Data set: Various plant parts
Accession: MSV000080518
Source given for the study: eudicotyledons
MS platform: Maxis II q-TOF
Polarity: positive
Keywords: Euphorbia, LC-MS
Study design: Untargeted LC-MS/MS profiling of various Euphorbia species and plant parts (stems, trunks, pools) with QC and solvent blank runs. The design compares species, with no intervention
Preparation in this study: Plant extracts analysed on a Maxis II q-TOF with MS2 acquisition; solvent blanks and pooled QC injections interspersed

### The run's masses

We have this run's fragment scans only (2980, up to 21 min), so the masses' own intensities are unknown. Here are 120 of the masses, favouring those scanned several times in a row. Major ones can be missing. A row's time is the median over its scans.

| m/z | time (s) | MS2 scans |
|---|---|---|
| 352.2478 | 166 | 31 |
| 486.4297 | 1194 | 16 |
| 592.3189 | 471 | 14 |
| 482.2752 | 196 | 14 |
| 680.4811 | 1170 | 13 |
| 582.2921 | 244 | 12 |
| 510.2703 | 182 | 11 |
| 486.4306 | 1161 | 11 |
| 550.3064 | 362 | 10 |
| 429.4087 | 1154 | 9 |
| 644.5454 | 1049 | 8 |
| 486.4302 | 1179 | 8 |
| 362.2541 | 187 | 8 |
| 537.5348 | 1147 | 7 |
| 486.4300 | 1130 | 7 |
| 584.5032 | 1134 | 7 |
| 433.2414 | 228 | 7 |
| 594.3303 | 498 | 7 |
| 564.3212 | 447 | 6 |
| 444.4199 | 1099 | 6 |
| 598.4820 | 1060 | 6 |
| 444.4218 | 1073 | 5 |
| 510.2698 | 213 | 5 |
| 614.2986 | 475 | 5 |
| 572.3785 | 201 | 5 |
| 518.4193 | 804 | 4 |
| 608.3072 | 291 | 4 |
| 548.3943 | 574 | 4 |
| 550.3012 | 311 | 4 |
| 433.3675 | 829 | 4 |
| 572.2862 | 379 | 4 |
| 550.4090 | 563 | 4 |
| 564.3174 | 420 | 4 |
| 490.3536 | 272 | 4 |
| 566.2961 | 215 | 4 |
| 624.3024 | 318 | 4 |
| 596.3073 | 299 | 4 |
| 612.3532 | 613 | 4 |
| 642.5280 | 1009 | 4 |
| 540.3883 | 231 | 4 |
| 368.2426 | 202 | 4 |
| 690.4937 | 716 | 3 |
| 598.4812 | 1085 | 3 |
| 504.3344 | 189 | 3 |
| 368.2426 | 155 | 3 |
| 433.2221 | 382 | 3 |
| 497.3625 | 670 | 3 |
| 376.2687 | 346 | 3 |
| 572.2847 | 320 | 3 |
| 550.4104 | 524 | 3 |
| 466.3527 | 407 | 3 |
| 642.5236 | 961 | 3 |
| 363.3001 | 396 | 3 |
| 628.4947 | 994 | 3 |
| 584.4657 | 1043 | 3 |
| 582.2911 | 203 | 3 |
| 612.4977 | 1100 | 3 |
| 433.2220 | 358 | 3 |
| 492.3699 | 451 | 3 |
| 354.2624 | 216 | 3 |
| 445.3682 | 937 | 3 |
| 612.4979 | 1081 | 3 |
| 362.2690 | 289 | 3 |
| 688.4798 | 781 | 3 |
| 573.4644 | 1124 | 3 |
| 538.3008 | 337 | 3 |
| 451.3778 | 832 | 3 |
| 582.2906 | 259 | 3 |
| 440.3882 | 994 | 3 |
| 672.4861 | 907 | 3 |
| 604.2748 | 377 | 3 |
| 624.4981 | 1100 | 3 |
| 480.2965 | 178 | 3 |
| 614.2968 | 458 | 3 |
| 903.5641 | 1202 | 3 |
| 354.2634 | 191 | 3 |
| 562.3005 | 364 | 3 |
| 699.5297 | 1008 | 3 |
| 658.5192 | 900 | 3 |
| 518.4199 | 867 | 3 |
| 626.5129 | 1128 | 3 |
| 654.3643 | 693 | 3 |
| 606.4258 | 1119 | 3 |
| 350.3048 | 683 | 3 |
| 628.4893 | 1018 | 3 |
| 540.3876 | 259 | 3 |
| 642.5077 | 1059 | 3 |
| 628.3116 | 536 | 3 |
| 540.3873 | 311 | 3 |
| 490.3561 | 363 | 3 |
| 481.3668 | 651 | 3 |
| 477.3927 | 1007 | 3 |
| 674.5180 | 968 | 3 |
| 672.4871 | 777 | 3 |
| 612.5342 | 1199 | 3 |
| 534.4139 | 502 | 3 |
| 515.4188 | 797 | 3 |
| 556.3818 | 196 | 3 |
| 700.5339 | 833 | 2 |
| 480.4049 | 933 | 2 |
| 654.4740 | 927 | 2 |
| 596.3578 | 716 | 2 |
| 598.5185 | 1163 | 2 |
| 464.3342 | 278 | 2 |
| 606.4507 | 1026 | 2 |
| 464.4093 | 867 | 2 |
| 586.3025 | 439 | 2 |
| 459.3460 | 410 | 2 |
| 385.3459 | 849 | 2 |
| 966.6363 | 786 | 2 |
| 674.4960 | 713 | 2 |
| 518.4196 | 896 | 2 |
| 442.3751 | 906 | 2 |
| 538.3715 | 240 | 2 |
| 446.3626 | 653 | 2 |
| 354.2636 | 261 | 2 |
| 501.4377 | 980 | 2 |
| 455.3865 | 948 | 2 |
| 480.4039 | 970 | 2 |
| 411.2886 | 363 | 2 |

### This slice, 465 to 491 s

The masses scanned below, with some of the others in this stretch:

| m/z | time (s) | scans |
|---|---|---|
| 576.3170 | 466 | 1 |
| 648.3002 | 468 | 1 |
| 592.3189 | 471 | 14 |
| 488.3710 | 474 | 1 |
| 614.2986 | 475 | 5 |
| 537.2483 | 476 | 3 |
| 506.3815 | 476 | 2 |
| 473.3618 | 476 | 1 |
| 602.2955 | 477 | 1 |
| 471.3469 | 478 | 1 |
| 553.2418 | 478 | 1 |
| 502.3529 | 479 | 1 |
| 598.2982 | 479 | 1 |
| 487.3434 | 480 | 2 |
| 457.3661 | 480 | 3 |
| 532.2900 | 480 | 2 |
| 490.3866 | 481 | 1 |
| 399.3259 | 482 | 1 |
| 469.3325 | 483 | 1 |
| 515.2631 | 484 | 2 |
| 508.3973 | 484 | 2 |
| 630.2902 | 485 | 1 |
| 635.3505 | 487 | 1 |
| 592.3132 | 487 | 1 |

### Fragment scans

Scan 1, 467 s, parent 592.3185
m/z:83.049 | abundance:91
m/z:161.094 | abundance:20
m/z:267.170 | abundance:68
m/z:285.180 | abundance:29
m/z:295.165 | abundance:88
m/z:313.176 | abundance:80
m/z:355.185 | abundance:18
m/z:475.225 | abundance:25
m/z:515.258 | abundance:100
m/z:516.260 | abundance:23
Likely formula C31H42O10 ([M+NH4]+, ion C31H46NO10+). A better scan would help confirm this.
Peak formulas, by exact mass:
m/z 515.258 C29H39O8+ loss of C2H7NO2
m/z 313.176 C20H25O3+
m/z 295.165 C20H23O2+
m/z 83.049 C5H7O+

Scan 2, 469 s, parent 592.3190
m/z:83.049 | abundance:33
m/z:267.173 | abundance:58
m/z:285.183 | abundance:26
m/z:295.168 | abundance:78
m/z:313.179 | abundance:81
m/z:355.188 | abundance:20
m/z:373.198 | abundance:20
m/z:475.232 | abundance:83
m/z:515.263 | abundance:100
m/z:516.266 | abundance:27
Likely formula C31H42O10 ([M+NH4]+, ion C31H46NO10+). A better scan would help confirm this.
Peak formulas, by exact mass:
m/z 515.263 C29H39O8+ loss of C2H7NO2
m/z 475.232 C26H35O8+
m/z 373.198 C22H29O5+
m/z 355.188 C22H27O4+
m/z 313.179 C20H25O3+
m/z 295.168 C20H23O2+
m/z 285.183 C19H25O2+
m/z 267.173 C19H23O+
m/z 83.049 C5H7O+

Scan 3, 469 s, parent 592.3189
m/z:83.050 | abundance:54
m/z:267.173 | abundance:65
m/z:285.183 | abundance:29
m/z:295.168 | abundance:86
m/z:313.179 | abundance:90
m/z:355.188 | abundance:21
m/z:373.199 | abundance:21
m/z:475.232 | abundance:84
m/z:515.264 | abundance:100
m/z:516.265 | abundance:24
Likely formula C31H42O10 ([M+NH4]+, ion C31H46NO10+). A better scan would help confirm this.
Peak formulas, by exact mass:
m/z 515.264 C29H39O8+ loss of C2H7NO2
m/z 475.232 C26H35O8+
m/z 373.199 C22H29O5+
m/z 355.188 C22H27O4+
m/z 313.179 C20H25O3+
m/z 295.168 C20H23O2+
m/z 285.183 C19H25O2+
m/z 267.173 C19H23O+
m/z 83.050 C5H7O+

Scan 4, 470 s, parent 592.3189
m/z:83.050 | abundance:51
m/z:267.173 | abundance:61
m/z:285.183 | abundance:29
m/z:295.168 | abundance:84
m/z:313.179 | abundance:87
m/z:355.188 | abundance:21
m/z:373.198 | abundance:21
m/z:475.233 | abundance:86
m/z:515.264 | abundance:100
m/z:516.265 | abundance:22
Likely formula C31H42O10 ([M+NH4]+, ion C31H46NO10+). A better scan would help confirm this.
Peak formulas, by exact mass:
m/z 515.264 C29H39O8+ loss of C2H7NO2
m/z 475.233 C26H35O8+
m/z 373.198 C22H29O5+
m/z 355.188 C22H27O4+
m/z 313.179 C20H25O3+
m/z 295.168 C20H23O2+
m/z 285.183 C19H25O2+
m/z 267.173 C19H23O+
m/z 83.050 C5H7O+

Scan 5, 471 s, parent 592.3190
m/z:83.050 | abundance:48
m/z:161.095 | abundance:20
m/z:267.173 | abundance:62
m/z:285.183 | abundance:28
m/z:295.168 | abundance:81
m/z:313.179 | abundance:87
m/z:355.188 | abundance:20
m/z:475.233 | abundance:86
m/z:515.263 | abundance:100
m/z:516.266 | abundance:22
Likely formula C31H42O10 ([M+NH4]+, ion C31H46NO10+). A better scan would help confirm this.
Peak formulas, by exact mass:
m/z 515.263 C29H39O8+ loss of C2H7NO2
m/z 475.233 C26H35O8+
m/z 355.188 C22H27O4+
m/z 313.179 C20H25O3+
m/z 295.168 C20H23O2+
m/z 285.183 C19H25O2+
m/z 267.173 C19H23O+
m/z 161.095 C11H13O+
m/z 83.050 C5H7O+

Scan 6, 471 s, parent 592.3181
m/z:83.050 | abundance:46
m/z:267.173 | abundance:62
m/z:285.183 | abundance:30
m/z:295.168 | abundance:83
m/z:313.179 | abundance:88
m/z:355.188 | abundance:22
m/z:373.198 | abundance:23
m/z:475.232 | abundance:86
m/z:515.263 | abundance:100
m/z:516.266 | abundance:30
Likely formula C31H42O10 ([M+NH4]+, ion C31H46NO10+). A better scan would help confirm this.
Peak formulas, by exact mass:
m/z 515.263 C29H39O8+ loss of C2H7NO2
m/z 475.232 C26H35O8+
m/z 373.198 C22H29O5+
m/z 355.188 C22H27O4+
m/z 313.179 C20H25O3+
m/z 295.168 C20H23O2+
m/z 285.183 C19H25O2+
m/z 267.173 C19H23O+
m/z 83.050 C5H7O+

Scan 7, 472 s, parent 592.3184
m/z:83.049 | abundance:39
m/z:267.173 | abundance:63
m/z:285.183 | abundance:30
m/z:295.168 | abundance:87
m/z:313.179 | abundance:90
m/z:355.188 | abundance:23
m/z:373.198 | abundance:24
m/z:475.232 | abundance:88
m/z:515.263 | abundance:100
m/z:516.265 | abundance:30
Likely formula C31H42O10 ([M+NH4]+, ion C31H46NO10+). A better scan would help confirm this.
Peak formulas, by exact mass:
m/z 515.263 C29H39O8+ loss of C2H7NO2
m/z 475.232 C26H35O8+
m/z 373.198 C22H29O5+
m/z 355.188 C22H27O4+
m/z 313.179 C20H25O3+
m/z 295.168 C20H23O2+
m/z 285.183 C19H25O2+
m/z 267.173 C19H23O+
m/z 83.049 C5H7O+

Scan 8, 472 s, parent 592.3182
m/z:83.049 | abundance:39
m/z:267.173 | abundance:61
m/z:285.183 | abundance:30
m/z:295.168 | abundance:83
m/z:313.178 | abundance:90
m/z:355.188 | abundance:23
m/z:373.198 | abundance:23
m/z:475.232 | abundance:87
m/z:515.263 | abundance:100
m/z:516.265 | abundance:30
Likely formula C31H42O10 ([M+NH4]+, ion C31H46NO10+). A better scan would help confirm this.
Peak formulas, by exact mass:
m/z 515.263 C29H39O8+ loss of C2H7NO2
m/z 475.232 C26H35O8+
m/z 373.198 C22H29O5+
m/z 355.188 C22H27O4+
m/z 313.178 C20H25O3+
m/z 295.168 C20H23O2+
m/z 285.183 C19H25O2+
m/z 267.173 C19H23O+
m/z 83.049 C5H7O+

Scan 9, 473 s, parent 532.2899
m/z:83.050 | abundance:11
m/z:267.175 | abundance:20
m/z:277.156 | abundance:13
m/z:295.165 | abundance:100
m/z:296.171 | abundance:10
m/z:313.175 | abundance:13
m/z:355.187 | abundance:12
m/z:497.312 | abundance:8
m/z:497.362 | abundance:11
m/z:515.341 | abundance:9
Likely formula C29H38O8 ([M+NH4]+, ion C29H42NO8+). Likely class: Prenol lipids. A better scan would help confirm this.
Peak formulas, by exact mass:
m/z 355.187 C22H27O4+
m/z 295.165 C20H23O2+
m/z 277.156 C20H21O+
m/z 267.175 C19H23O+
m/z 83.050 C5H7O+

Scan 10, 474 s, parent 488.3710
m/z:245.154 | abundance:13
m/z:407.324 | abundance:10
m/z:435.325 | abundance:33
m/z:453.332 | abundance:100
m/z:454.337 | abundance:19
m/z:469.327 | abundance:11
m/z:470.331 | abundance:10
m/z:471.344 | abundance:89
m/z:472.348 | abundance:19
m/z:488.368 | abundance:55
Likely formula C30H46O4 ([M+NH4]+, ion C30H50NO4+).
Peak formulas, by exact mass:
m/z 488.368 precursor
m/z 471.344 C30H47O4+ loss of NH3
m/z 453.332 C30H45O3+ loss of H2O + NH3
m/z 435.325 C30H43O2+ loss of 2 H2O + NH3
m/z 245.154 C16H21O2+

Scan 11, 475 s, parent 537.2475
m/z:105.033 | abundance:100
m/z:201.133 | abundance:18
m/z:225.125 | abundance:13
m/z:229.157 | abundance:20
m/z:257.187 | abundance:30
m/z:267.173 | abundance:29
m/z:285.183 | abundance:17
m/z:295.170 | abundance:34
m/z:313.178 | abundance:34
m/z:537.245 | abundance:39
Tentative composition C31H37O8+.
Peak formulas, by exact mass:
m/z 537.245 precursor
m/z 313.178 C20H25O3+
m/z 295.170 C20H23O2+
m/z 285.183 C19H25O2+
m/z 267.173 C19H23O+
m/z 257.187 C18H25O+
m/z 229.157 C16H21O+
m/z 225.125 C16H17O+
m/z 105.033 C7H5O+

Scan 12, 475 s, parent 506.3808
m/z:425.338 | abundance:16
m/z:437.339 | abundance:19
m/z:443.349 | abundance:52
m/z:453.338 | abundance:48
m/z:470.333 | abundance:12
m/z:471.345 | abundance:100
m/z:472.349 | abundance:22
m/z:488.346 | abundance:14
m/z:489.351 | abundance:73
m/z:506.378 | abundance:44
Tentative composition C30H52NO5+.
Peak formulas, by exact mass:
m/z 506.378 precursor
m/z 489.351 C30H49O5+ loss of NH3
m/z 471.345 C30H47O4+ loss of H2O + NH3
m/z 453.338 C30H45O3+ loss of 2 H2O + NH3
m/z 443.349 C29H47O3+ loss of CH5NO2
m/z 425.338 C29H45O2+

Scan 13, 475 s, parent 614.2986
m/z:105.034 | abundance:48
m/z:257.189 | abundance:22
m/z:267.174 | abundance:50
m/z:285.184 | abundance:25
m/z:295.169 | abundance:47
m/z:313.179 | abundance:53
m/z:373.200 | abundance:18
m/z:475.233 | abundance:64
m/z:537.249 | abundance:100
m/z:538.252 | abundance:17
Likely formula C33H40O10 ([M+NH4]+, ion C33H44NO10+). Likely class: Prenol lipids.
Peak formulas, by exact mass:
m/z 537.249 C31H37O8+ loss of C2H7NO2
m/z 475.233 C26H35O8+
m/z 373.200 C22H29O5+
m/z 313.179 C20H25O3+
m/z 295.169 C20H23O2+
m/z 285.184 C19H25O2+
m/z 267.174 C19H23O+
m/z 257.189 C18H25O+
m/z 105.034 C7H5O+

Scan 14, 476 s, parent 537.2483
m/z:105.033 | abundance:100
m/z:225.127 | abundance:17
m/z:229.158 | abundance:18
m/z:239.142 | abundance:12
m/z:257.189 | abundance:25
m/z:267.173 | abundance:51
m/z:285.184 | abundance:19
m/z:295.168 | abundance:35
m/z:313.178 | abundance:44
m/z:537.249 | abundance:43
Ion formula C31H37O8+; adduct and structure open.
Peak formulas, by exact mass:
m/z 537.249 precursor
m/z 313.178 C20H25O3+
m/z 295.168 C20H23O2+
m/z 285.184 C19H25O2+
m/z 267.173 C19H23O+
m/z 257.189 C18H25O+
m/z 239.142 C17H19O+
m/z 229.158 C16H21O+
m/z 225.127 C16H17O+
m/z 105.033 C7H5O+

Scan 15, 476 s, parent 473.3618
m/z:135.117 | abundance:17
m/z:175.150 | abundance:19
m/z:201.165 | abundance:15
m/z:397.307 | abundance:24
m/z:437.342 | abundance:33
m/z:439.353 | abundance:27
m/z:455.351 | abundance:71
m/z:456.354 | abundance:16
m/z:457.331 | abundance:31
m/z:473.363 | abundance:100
Ion formula C30H49O4+; adduct and structure open. A better scan would help confirm this.
Peak formulas, by exact mass:
m/z 473.363 precursor
m/z 457.331 C29H45O4+ loss of CH4
m/z 455.351 C30H47O3+ loss of H2O
m/z 437.342 C30H45O2+ loss of 2 H2O
m/z 397.307 C27H41O2+ loss of C3H8O2
m/z 201.165 C15H21+
m/z 175.150 C13H19+

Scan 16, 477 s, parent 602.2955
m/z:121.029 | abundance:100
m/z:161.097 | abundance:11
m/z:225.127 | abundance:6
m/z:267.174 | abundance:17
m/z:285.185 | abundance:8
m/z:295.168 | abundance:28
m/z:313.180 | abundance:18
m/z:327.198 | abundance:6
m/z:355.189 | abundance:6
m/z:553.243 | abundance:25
Ranked ion formulas (unconfirmed): C32H44NO10+ 0.14. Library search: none.

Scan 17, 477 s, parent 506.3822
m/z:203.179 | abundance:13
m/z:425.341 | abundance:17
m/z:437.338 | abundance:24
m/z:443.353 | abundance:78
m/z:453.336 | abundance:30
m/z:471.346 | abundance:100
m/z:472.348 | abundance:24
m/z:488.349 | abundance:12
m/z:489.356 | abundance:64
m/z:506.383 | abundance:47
Likely formula C30H48O5 ([M+NH4]+, ion C30H52NO5+).
Peak formulas, by exact mass:
m/z 506.383 precursor
m/z 489.356 C30H49O5+ loss of NH3
m/z 471.346 C30H47O4+ loss of H2O + NH3
m/z 453.336 C30H45O3+ loss of 2 H2O + NH3
m/z 443.353 C29H47O3+ loss of CH5NO2
m/z 425.341 C29H45O2+

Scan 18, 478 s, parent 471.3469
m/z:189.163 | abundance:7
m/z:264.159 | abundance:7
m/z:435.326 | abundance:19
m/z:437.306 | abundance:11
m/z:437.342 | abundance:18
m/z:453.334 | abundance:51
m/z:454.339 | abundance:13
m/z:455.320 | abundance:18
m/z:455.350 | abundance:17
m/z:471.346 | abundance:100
Ion formula C30H47O4+; adduct and structure open.
Peak formulas, by exact mass:
m/z 471.346 precursor
m/z 455.320 C29H43O4+ loss of CH4
m/z 453.334 C30H45O3+ loss of H2O
m/z 437.306 C29H41O3+
m/z 435.326 C30H43O2+ loss of 2 H2O

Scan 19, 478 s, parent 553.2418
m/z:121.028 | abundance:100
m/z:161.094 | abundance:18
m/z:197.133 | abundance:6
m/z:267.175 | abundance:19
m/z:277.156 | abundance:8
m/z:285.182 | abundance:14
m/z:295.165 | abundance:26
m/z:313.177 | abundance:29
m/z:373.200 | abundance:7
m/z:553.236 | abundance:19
Tentative composition C29H38NaO9+. This ion alone may not settle the call.
Peak formulas, by exact mass:
m/z 553.236 precursor
m/z 267.175 C19H23O+
m/z 197.133 C15H17+
m/z 161.094 C9H14NaO+

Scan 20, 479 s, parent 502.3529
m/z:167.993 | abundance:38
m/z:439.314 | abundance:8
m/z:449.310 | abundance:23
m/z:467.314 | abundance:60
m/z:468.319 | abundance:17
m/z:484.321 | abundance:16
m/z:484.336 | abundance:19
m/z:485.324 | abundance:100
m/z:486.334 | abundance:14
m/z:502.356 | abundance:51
Tentative composition C30H48NO5+.
Peak formulas, by exact mass:
m/z 502.356 precursor
m/z 485.324 C30H45O5+ loss of NH3
m/z 484.336 C30H46NO4+ loss of H2O
m/z 467.314 C30H43O4+ loss of H2O + NH3

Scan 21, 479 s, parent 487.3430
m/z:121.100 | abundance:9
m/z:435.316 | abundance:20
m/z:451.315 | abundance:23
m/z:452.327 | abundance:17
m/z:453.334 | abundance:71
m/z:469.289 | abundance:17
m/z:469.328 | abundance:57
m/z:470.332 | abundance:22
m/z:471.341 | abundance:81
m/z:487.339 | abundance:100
Ion formula C30H47O5+; adduct and structure open.

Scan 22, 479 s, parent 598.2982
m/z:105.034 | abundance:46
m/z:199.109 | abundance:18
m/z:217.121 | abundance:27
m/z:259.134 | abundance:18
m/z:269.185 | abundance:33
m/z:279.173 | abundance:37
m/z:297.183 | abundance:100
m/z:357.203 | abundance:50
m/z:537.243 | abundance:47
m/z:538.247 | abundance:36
Ion formula C33H44NO9+; adduct and structure open.
Peak formulas, by exact mass:
m/z 538.247 C30H36NO8+ loss of C3H8O
m/z 537.243 C31H37O8+ loss of C2H7NO
m/z 357.203 C22H29O4+
m/z 297.183 C20H25O2+
m/z 279.173 C20H23O+
m/z 259.134 C16H19O3+
m/z 217.121 C14H17O2+
m/z 105.034 C7H5O+

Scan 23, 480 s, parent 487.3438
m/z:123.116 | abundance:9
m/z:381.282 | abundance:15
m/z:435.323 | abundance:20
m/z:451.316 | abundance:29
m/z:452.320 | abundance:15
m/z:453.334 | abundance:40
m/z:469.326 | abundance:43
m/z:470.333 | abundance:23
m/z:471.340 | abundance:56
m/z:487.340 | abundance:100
Ion formula C30H47O5+; adduct and structure open.
Peak formulas, by exact mass:
m/z 487.340 precursor
m/z 469.326 C30H45O4+ loss of H2O
m/z 451.316 C30H43O3+ loss of 2 H2O
m/z 381.282 C26H37O2+

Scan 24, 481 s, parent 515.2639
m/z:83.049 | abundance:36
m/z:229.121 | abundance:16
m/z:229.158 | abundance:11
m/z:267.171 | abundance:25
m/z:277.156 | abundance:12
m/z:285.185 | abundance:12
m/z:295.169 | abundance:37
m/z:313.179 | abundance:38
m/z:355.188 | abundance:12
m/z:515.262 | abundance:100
Tentative composition C29H39O8+. A better scan would help confirm this.
Peak formulas, by exact mass:
m/z 515.262 precursor
m/z 355.188 C22H27O4+
m/z 313.179 C20H25O3+
m/z 295.169 C20H23O2+
m/z 285.185 C19H25O2+
m/z 277.156 C20H21O+
m/z 267.171 C19H23O+
m/z 229.158 C16H21O+
m/z 229.121 C15H17O2+
m/z 83.049 C5H7O+

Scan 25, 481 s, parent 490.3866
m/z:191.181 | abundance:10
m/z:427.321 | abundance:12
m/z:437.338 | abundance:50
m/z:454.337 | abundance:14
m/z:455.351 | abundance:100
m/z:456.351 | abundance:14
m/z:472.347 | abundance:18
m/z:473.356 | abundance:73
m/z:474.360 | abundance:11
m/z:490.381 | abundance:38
Likely formula C30H48O4 ([M+NH4]+, ion C30H52NO4+).
Peak formulas, by exact mass:
m/z 473.356 C30H49O4+ loss of NH3
m/z 456.351 C29H46NO3+
m/z 455.351 C30H47O3+ loss of H2O + NH3
m/z 437.338 C30H45O2+ loss of 2 H2O + NH3
m/z 427.321 C28H43O3+

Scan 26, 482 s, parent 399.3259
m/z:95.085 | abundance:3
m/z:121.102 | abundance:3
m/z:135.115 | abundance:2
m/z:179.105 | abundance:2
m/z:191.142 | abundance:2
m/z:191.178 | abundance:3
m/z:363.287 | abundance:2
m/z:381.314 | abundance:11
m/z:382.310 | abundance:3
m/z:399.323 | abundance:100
Ion formula C27H43O2+; adduct and structure open.
Structure candidates, most likely first:
Secalciferol, C=C1CCC(O)CC1=CC=C1CCCC2(C)C1CCC2C(C)CCC(O)C(C)(C)O as [M+H-H2O]+ (0.06)
CC(C)=CCCC(C)C1CCC2C3CC=C4CC(O)CCC4(C)C3C(=O)CC12C as [M+H]+ (0.04)
not listed (0.90)
Peak formulas, by exact mass:
m/z 399.323 precursor
m/z 381.314 C27H41O+ loss of H2O
m/z 191.142 C13H19O+
m/z 179.105 C11H15O2+
m/z 95.085 C7H11+

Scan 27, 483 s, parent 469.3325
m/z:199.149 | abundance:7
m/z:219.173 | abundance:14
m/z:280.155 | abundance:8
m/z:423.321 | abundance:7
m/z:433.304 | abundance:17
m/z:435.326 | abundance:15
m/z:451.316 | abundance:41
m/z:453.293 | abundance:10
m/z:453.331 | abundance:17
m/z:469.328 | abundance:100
Ion formula C30H45O4+; adduct and structure open.

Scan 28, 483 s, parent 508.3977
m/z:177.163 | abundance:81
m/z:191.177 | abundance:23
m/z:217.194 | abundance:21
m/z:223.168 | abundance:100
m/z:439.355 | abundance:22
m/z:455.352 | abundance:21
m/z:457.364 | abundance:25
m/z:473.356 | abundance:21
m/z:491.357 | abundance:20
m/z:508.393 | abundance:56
Likely formula C30H50O5 ([M+NH4]+, ion C30H54NO5+).
Peak formulas, by exact mass:
m/z 508.393 precursor
m/z 455.352 C30H47O3+ loss of 2 H2O + NH3
m/z 223.168 C14H23O2+
m/z 217.194 C16H25+
m/z 177.163 C13H21+

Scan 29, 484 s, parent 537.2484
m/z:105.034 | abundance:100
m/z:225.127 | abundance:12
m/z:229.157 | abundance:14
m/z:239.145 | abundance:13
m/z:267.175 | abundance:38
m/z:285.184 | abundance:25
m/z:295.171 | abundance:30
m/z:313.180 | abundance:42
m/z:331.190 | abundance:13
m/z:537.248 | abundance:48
Ion formula C31H37O8+; adduct and structure open.
Peak formulas, by exact mass:
m/z 537.248 precursor
m/z 331.190 C20H27O4+
m/z 313.180 C20H25O3+
m/z 295.171 C20H23O2+
m/z 285.184 C19H25O2+
m/z 267.175 C19H23O+
m/z 239.145 C17H19O+
m/z 229.157 C16H21O+
m/z 225.127 C16H17O+
m/z 105.034 C7H5O+

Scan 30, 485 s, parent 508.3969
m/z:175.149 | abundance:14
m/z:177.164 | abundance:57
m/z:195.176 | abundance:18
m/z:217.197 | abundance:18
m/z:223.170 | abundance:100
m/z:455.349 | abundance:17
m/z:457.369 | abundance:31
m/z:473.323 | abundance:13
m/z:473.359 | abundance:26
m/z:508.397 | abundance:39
Likely formula C30H50O5 ([M+NH4]+, ion C30H54NO5+).
Peak formulas, by exact mass:
m/z 508.397 precursor
m/z 473.359 C30H49O4+ loss of H2O + NH3
m/z 455.349 C30H47O3+ loss of 2 H2O + NH3
m/z 223.170 C14H23O2+
m/z 195.176 C13H23O+
m/z 177.164 C13H21+
m/z 175.149 C13H19+

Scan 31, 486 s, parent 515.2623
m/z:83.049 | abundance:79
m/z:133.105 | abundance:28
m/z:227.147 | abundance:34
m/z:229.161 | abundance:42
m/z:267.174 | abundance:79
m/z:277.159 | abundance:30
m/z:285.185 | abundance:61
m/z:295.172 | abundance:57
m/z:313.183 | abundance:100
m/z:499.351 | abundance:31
Tentative composition C29H39O8+.
Peak formulas, by exact mass:
m/z 313.183 C13H29O8+
m/z 295.172 C13H27O7+
m/z 285.185 C19H25O2+
m/z 277.159 C20H21O+
m/z 267.174 C19H23O+
m/z 83.049 C5H7O+

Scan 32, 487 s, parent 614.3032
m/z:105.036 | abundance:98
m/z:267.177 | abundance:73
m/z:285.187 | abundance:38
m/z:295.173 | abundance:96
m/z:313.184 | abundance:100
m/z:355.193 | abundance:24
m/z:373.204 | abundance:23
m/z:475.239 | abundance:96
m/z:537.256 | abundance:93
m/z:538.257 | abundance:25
Ion formula C33H44NO10+; adduct and structure open.
Peak formulas, by exact mass:
m/z 313.184 C13H29O8+
m/z 295.173 C13H27O7+
m/z 285.187 C19H25O2+

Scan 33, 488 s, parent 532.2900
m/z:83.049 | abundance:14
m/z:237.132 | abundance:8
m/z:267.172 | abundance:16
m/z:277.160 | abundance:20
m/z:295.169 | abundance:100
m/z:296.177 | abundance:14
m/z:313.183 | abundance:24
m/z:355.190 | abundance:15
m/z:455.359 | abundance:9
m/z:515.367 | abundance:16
Likely formula C29H38O8 ([M+NH4]+, ion C29H42NO8+). A better scan would help confirm this.
Peak formulas, by exact mass:
m/z 355.190 C22H27O4+
m/z 295.169 C20H23O2+
m/z 277.160 C20H21O+
m/z 267.172 C19H23O+
m/z 237.132 C10H21O6+
m/z 83.049 C5H7O+

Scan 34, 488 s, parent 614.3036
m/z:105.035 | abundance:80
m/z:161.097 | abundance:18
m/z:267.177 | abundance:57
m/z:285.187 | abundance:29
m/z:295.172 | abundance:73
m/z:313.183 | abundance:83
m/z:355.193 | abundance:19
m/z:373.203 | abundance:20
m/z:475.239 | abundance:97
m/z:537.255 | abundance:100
Ion formula C33H44NO10+; adduct and structure open. Likely class: Prenol lipids.
Peak formulas, by exact mass:
m/z 285.187 C19H25O2+
m/z 161.097 C11H13O+

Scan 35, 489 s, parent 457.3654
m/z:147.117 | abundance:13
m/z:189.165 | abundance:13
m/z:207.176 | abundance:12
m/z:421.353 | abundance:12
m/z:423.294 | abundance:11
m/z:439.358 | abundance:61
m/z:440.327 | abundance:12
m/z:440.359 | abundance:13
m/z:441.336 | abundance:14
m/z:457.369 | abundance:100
Likely formula C30H48O3 ([M+H]+, ion C30H49O3+).
Peak formulas, by exact mass:
m/z 457.369 precursor
m/z 441.336 C29H45O3+ loss of CH4
m/z 439.358 C30H47O2+ loss of H2O
m/z 147.117 C11H15+

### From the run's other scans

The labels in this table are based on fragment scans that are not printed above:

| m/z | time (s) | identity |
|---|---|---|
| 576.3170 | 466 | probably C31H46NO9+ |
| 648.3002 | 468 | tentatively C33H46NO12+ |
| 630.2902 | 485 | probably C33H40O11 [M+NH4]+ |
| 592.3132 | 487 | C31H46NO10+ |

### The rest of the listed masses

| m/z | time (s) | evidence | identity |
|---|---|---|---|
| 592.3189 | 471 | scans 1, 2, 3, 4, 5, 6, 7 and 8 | probably C31H42O10 [M+NH4]+ |
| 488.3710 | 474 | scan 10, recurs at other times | probably C30H46O4 [M+NH4]+ (perhaps background, or a peak's tail) |
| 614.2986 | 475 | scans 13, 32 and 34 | probably C33H40O10 [M+NH4]+ |
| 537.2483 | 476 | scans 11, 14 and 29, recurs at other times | tentatively C31H37O8+ (perhaps background, or a peak's tail) |
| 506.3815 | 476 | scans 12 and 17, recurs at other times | probably C30H48O5 [M+NH4]+ (perhaps background, or a peak's tail) |
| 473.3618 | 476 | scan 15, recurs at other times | probably C30H49O4+ (perhaps background, or a peak's tail) |
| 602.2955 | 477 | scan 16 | unknown |
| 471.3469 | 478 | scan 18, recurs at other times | C30H47O4+ (perhaps background, or a peak's tail) |
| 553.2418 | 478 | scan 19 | tentatively C29H38NaO9+ |
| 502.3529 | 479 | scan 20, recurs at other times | tentatively C30H48NO5+ (perhaps background, or a peak's tail) |
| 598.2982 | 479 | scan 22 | C33H44NO9+ |
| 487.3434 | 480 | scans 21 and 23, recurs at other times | probably C30H47O5+ (perhaps background, or a peak's tail) |
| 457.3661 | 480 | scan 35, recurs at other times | probably C30H48O3 [M+H]+ (perhaps background, or a peak's tail) |
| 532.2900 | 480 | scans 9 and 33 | probably C29H38O8 [M+NH4]+ |
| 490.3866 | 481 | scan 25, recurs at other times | probably C30H48O4 [M+NH4]+ (perhaps background, or a peak's tail) |
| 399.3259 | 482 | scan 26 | C27H43O2+ |
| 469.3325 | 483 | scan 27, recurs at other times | probably C30H45O4+ (perhaps background, or a peak's tail) |
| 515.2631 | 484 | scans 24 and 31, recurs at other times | tentatively C29H39O8+ (perhaps background, or a peak's tail) |
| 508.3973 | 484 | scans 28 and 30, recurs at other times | probably C30H50O5 [M+NH4]+ (perhaps background, or a peak's tail) |
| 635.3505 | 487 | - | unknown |